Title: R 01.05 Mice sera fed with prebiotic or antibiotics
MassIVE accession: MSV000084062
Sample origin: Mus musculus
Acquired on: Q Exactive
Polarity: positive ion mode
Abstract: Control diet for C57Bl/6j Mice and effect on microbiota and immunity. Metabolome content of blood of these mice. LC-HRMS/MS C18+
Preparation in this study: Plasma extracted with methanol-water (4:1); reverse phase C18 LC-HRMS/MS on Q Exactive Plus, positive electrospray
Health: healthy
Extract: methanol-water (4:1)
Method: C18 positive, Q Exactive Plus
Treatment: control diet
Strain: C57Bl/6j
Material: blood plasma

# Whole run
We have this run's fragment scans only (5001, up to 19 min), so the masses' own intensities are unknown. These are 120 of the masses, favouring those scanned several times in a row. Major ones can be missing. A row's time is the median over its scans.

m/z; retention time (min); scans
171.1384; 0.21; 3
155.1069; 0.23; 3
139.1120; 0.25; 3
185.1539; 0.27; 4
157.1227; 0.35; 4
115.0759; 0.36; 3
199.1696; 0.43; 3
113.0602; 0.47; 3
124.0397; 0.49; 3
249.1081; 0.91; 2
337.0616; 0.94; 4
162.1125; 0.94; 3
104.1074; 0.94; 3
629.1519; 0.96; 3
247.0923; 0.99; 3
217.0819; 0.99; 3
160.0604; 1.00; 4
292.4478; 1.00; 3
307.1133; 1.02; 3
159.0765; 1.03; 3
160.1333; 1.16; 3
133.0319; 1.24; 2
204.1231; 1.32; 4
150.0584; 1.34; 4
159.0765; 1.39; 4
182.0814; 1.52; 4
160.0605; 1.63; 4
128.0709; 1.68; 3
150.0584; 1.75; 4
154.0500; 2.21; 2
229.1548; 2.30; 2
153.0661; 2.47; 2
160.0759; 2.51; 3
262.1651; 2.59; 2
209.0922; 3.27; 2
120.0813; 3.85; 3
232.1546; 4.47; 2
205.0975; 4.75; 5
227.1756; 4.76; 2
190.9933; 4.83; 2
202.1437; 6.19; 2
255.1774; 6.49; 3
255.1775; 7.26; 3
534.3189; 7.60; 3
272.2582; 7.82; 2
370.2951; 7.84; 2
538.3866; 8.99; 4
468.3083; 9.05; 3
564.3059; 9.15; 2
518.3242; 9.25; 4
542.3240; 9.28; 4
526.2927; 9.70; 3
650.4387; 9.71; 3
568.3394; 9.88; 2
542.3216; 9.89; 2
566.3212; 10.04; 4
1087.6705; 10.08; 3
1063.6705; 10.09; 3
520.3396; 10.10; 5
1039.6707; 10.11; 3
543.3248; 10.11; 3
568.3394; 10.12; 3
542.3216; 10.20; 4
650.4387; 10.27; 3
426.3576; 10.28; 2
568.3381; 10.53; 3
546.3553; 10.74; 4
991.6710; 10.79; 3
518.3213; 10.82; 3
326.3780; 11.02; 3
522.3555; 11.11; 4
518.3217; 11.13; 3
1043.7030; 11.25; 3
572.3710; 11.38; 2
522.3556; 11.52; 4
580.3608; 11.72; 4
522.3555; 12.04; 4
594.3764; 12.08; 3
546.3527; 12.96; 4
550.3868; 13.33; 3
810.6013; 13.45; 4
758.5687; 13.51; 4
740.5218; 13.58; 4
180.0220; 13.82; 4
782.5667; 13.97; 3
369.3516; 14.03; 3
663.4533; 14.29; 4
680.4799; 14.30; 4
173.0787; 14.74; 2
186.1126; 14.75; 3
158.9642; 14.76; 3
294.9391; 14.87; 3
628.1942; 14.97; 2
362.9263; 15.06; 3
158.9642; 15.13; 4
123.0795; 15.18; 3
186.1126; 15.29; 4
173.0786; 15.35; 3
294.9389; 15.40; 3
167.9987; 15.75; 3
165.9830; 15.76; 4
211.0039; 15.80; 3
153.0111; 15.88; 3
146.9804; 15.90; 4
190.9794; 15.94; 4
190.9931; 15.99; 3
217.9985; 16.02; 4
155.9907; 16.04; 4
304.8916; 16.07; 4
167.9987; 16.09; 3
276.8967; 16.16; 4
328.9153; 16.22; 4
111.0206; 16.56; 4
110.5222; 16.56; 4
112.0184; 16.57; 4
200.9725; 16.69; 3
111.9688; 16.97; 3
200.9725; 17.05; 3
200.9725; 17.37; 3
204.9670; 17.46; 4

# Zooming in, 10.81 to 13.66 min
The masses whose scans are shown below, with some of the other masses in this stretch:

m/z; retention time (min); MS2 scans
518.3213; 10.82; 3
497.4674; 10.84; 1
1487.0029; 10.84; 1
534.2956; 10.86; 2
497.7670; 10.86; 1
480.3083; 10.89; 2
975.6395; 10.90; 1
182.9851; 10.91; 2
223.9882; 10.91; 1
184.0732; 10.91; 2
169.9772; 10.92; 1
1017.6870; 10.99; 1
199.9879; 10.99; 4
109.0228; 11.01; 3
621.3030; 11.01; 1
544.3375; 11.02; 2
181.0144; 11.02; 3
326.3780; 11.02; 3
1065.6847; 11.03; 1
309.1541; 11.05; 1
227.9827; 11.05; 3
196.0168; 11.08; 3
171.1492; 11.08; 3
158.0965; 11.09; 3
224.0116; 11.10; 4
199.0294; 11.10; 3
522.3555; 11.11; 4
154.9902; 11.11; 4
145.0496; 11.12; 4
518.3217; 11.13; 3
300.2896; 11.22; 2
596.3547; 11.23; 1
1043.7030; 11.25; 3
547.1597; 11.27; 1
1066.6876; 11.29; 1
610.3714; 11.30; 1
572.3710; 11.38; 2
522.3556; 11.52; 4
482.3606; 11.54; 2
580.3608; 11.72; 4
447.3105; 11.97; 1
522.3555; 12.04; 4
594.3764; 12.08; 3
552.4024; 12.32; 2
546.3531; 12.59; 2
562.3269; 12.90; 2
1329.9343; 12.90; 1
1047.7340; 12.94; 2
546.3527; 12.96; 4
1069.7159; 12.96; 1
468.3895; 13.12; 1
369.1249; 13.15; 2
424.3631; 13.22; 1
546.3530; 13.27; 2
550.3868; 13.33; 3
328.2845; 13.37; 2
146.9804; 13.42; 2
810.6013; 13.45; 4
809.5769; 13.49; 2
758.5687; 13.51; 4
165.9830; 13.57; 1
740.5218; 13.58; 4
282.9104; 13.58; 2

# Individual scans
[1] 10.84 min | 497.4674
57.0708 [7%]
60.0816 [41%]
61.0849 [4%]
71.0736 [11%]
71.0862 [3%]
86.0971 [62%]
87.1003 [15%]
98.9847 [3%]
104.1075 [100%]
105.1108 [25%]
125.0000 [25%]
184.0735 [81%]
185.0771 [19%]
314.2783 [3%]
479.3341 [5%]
No confident formula. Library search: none.

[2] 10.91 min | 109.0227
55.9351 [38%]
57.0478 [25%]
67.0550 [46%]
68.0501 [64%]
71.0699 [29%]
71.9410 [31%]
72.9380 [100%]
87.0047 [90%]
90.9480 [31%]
Likely inorganic or metal-containing ion. This scan alone may not settle the call. Estimated probability 0.78.

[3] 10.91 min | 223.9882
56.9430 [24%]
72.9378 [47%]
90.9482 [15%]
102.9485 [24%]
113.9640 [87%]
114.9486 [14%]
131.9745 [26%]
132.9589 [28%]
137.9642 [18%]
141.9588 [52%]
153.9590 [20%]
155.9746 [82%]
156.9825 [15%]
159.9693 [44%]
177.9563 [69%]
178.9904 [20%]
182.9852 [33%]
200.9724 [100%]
Likely inorganic or metal-containing ion. Estimated probability 0.80.

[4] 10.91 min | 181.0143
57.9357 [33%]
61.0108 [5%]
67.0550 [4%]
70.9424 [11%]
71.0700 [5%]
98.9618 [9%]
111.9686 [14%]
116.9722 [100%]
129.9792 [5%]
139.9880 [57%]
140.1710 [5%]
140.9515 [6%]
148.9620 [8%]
Likely inorganic or metal-containing ion. Estimated probability 0.80.

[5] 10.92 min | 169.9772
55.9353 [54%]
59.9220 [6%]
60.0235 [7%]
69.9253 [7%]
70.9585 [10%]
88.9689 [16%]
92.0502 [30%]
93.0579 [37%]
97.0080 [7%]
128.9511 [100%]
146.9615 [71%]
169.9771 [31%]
Likely inorganic or metal-containing ion. Estimated probability 0.80.

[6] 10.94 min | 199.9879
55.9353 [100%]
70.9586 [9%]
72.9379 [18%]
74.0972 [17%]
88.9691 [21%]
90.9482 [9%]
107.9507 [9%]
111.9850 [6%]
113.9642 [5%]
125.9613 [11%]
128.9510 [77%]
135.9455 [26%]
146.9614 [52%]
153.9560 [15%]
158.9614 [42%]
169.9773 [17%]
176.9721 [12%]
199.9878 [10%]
Likely inorganic or metal-containing ion. Estimated probability 0.80.

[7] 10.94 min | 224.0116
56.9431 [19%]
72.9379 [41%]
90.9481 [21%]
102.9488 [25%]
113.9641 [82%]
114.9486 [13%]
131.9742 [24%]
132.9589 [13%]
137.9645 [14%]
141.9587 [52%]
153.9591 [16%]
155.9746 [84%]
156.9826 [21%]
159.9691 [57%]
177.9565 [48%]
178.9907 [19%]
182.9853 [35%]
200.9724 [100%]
Likely inorganic or metal-containing ion. Estimated probability 0.80.

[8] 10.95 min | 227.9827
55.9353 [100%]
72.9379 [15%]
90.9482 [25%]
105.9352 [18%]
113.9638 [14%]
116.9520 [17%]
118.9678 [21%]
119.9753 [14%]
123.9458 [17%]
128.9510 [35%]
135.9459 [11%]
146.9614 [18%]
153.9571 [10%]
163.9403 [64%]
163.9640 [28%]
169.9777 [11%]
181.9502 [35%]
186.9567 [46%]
Likely inorganic or metal-containing ion. Estimated probability 0.80.

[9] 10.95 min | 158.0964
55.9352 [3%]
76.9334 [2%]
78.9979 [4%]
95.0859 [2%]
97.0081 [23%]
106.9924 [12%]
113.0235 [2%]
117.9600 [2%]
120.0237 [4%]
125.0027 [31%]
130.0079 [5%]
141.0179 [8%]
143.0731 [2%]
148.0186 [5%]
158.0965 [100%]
Ion formula probably C11H12N+. This spectrum alone may not be enough to confirm it.

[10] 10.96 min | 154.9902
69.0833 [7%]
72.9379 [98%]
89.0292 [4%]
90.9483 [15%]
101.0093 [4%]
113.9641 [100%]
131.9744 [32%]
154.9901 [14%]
Likely inorganic or metal-containing ion. Estimated probability 0.80.

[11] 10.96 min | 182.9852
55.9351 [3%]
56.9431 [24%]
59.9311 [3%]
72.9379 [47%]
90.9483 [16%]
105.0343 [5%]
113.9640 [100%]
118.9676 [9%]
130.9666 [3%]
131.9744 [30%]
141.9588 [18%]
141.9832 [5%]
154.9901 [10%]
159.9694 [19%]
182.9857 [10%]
Likely inorganic or metal-containing ion. Estimated probability 0.80.

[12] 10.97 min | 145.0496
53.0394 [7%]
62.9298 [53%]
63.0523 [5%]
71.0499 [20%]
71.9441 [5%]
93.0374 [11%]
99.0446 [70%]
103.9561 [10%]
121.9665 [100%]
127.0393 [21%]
Composition C6H9O4+; not identified further. Some main peaks are unassigned, so the spectrum may be mixed.

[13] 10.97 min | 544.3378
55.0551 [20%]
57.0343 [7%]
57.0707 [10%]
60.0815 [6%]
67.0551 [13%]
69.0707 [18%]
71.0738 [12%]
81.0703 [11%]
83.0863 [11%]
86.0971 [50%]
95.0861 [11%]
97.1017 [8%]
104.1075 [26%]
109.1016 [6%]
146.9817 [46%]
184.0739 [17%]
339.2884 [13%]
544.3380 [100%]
Probably LPC 18:1, C26H52NO7P, as [M+Na]+. Estimated probability 0.88.
Peak assignments: 55.0551: C4H7+ | 57.0343: C3H5O+ | 57.0707: C4H9+ | 60.0815: C3H10N+ | 67.0551: C5H7+ | 69.0707: C5H9+ | 81.0703: C6H9+ | 83.0863: C6H11+ | 86.0971: C5H12N+ | 95.0861: C7H11+ | 97.1017: C7H13+ | 104.1075: C5H14NO+ | 109.1016: C8H13+ | 146.9817: C2H5NaO4P+ | 339.2884: C19H40NaO3+ | 544.3380: C26H52NNaO7P+ precursor

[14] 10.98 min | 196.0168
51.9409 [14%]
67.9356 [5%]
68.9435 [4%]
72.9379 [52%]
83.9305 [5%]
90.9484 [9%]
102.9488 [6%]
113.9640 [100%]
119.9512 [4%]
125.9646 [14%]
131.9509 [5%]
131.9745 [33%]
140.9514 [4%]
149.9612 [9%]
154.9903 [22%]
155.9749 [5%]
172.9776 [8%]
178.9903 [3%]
Likely inorganic or metal-containing ion. Estimated probability 0.80.

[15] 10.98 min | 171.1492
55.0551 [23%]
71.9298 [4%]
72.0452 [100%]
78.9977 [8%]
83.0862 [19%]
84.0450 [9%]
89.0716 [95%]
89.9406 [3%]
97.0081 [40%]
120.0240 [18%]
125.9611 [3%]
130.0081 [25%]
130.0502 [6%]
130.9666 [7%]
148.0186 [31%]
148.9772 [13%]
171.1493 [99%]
C9H19N2O+; most likely C9H18N2O as [M+H]+. No structure assigned. Estimated probability 0.78.
Peak assignments: 55.0551: C4H7+ | 72.0452: C3H6NO+ (C6H13N lost) | 83.0862: C6H11+ (C3H8N2O lost) | 84.0450: C4H6NO+ (C5H13N lost) | 89.0716: C3H9N2O+ (C6H10 lost) | 171.1493: C9H19N2O+ precursor
Chance of each structure for C9H18N2O [M+H]+: 0.43 3-Cyclohexyl-1,1-dimethylurea, CN(C)C(=O)NC1CCCCC1 | 0.57 none of these

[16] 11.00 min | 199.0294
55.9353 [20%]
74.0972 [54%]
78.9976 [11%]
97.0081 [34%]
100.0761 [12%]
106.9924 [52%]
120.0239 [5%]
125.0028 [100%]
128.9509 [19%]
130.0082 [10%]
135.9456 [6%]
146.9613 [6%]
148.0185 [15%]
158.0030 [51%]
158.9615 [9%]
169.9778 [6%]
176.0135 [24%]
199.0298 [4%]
No confident formula. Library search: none.

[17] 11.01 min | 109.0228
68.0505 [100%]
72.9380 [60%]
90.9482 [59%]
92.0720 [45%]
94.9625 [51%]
Likely inorganic or metal-containing ion. This scan alone may not settle the call. Estimated probability 0.78.

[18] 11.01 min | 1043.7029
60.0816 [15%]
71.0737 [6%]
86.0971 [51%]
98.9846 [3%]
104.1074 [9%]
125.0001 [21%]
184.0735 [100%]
Probably LPC 18:1, C26H52NO7P, as [2M+H]+. Another ion of the same compound would help confirm this. Estimated probability 0.84.
Peak assignments: 60.0816: C3H10N+ | 86.0971: C5H12N+ | 104.1074: C5H14NO+ | 125.0001: C2H6O4P+ | 184.0735: C5H15NO4P+

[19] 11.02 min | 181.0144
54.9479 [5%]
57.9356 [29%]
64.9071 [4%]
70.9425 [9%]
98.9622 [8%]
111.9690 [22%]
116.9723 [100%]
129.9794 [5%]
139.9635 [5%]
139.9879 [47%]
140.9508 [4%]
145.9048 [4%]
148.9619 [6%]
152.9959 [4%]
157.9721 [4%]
Likely inorganic or metal-containing ion. Estimated probability 0.80.

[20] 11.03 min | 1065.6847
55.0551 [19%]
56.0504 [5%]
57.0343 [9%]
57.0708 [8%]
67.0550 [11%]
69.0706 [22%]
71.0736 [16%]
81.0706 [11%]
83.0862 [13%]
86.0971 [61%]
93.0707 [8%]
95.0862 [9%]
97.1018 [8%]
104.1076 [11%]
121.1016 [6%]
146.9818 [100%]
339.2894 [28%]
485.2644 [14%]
Probably LPC 18:1, C26H52NO7P, as [2M+Na]+. Another ion of the same compound would help confirm this. Estimated probability 0.85.
Peak assignments: 55.0551: C4H7+ | 56.0504: C3H6N+ | 57.0343: C3H5O+ | 57.0708: C4H9+ | 67.0550: C5H7+ | 69.0706: C5H9+ | 81.0706: C6H9+ | 83.0862: C6H11+ | 86.0971: C5H12N+ | 93.0707: C7H9+ | 95.0862: C7H11+ | 97.1018: C7H13+ | 104.1076: C5H14NO+ | 121.1016: C9H13+ | 146.9818: C2H5NaO4P+ | 339.2894: C19H40NaO3+

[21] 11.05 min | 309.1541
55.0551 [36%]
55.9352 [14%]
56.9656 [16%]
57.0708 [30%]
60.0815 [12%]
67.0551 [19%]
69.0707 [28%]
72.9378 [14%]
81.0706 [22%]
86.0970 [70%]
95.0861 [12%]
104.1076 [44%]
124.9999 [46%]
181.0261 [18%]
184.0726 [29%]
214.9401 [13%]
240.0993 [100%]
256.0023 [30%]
No confident formula. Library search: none.

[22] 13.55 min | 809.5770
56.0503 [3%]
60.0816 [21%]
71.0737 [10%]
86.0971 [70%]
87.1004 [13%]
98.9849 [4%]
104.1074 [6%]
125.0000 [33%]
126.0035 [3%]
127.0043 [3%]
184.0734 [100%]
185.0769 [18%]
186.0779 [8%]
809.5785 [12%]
No confident formula. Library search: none.

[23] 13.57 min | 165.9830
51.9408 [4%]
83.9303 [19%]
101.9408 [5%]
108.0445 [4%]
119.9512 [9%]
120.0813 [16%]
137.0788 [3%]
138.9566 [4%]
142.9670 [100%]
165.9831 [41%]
Likely inorganic or metal-containing ion. Estimated probability 0.80.

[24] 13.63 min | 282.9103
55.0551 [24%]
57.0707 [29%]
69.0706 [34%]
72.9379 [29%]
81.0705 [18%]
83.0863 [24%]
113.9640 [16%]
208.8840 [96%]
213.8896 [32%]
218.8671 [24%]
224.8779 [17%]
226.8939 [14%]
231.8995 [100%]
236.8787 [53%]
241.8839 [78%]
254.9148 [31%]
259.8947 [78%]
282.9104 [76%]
Likely inorganic or metal-containing ion. Estimated probability 0.80.

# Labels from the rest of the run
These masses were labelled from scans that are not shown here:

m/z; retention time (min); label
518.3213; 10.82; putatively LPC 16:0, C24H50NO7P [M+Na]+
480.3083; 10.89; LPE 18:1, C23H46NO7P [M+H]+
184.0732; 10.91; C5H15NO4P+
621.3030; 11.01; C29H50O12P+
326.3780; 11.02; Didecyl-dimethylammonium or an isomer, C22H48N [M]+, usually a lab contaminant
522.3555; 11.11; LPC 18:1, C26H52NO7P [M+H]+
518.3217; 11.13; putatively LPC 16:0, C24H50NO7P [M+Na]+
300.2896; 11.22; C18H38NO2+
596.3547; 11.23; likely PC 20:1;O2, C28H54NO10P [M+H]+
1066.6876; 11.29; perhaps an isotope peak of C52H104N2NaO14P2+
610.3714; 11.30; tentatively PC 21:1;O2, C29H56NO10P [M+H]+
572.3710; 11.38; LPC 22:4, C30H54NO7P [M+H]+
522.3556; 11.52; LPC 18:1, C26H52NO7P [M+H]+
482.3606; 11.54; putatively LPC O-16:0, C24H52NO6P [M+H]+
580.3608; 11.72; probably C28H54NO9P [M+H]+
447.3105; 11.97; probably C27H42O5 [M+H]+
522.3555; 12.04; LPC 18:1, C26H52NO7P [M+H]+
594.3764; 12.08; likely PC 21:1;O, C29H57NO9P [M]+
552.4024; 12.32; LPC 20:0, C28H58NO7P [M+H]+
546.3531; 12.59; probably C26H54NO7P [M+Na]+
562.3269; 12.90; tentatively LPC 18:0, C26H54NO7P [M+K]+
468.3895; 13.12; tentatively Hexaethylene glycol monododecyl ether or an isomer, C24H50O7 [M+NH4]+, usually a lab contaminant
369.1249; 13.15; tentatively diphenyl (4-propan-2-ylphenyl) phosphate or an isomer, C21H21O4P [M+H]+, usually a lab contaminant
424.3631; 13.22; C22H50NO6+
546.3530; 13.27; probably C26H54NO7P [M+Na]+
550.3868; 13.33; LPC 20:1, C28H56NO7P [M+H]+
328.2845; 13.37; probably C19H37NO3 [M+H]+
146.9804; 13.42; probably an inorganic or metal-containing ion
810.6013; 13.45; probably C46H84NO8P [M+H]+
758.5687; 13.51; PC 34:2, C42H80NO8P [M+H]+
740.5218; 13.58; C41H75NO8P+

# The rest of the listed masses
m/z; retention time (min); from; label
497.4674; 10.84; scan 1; not assigned
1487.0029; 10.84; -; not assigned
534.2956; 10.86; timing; probably [M+K]+ of the molecule that gives 518.3213 (putatively LPC 16:0)
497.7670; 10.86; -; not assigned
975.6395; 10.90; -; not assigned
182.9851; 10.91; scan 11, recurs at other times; probably an inorganic or metal-containing ion (perhaps background, or a peak's tail)
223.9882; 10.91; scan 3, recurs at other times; probably an inorganic or metal-containing ion (perhaps background, or a peak's tail)
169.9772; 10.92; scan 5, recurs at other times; probably an inorganic or metal-containing ion (perhaps background, or a peak's tail)
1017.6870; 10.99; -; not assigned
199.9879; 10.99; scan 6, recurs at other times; probably an inorganic or metal-containing ion (perhaps background, or a peak's tail)
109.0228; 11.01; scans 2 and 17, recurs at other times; probably an inorganic or metal-containing ion (perhaps background, or a peak's tail)
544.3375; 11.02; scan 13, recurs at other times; likely LPC 18:1, C26H52NO7P [M+Na]+ (perhaps background, or a peak's tail)
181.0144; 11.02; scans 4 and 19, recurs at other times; probably an inorganic or metal-containing ion (perhaps background, or a peak's tail)
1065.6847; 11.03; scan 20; likely LPC 18:1, C26H52NO7P [2M+Na]+
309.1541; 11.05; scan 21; not assigned
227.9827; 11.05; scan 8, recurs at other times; probably an inorganic or metal-containing ion (perhaps background, or a peak's tail)
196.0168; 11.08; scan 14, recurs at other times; probably an inorganic or metal-containing ion (perhaps background, or a peak's tail)
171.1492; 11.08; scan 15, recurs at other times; probably C9H18N2O [M+H]+ (perhaps background, or a peak's tail)
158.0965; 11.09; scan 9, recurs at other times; tentatively C11H12N+ (perhaps background, or a peak's tail)
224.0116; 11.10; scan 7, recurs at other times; probably an inorganic or metal-containing ion (perhaps background, or a peak's tail)
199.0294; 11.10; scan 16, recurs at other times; not assigned (perhaps background, or a peak's tail)
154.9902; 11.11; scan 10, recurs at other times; probably an inorganic or metal-containing ion (perhaps background, or a peak's tail)
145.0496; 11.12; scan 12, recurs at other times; probably C6H9O4+ (the spectrum may be mixed) (perhaps background, or a peak's tail)
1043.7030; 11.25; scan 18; likely LPC 18:1, C26H52NO7P [2M+H]+
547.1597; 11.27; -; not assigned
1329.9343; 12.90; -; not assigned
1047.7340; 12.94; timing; probably [2M+H]+ of the molecule that gives 562.3269 (tentatively LPC 18:0)
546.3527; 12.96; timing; probably [M+Na]+ of the molecule that gives 562.3269 (tentatively LPC 18:0)
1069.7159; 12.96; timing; probably [2M+Na]+ of the molecule that gives 562.3269 (tentatively LPC 18:0)
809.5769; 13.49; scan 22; not assigned
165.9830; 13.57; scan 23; probably an inorganic or metal-containing ion
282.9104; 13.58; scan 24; probably an inorganic or metal-containing ion

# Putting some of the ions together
- At 10.82 min, 2 masses probably come from one molecule, putatively LPC 16:0 (C24H50NO7P): 518.3213 [M+Na]+ and 534.2956 [M+K]+.
- At 12.90 min, 4 masses probably come from one molecule, tentatively LPC 18:0 (C26H54NO7P): 562.3269 [M+K]+, 546.3527 [M+Na]+, 1047.7340 [2M+H]+ and 1069.7159 [2M+Na]+.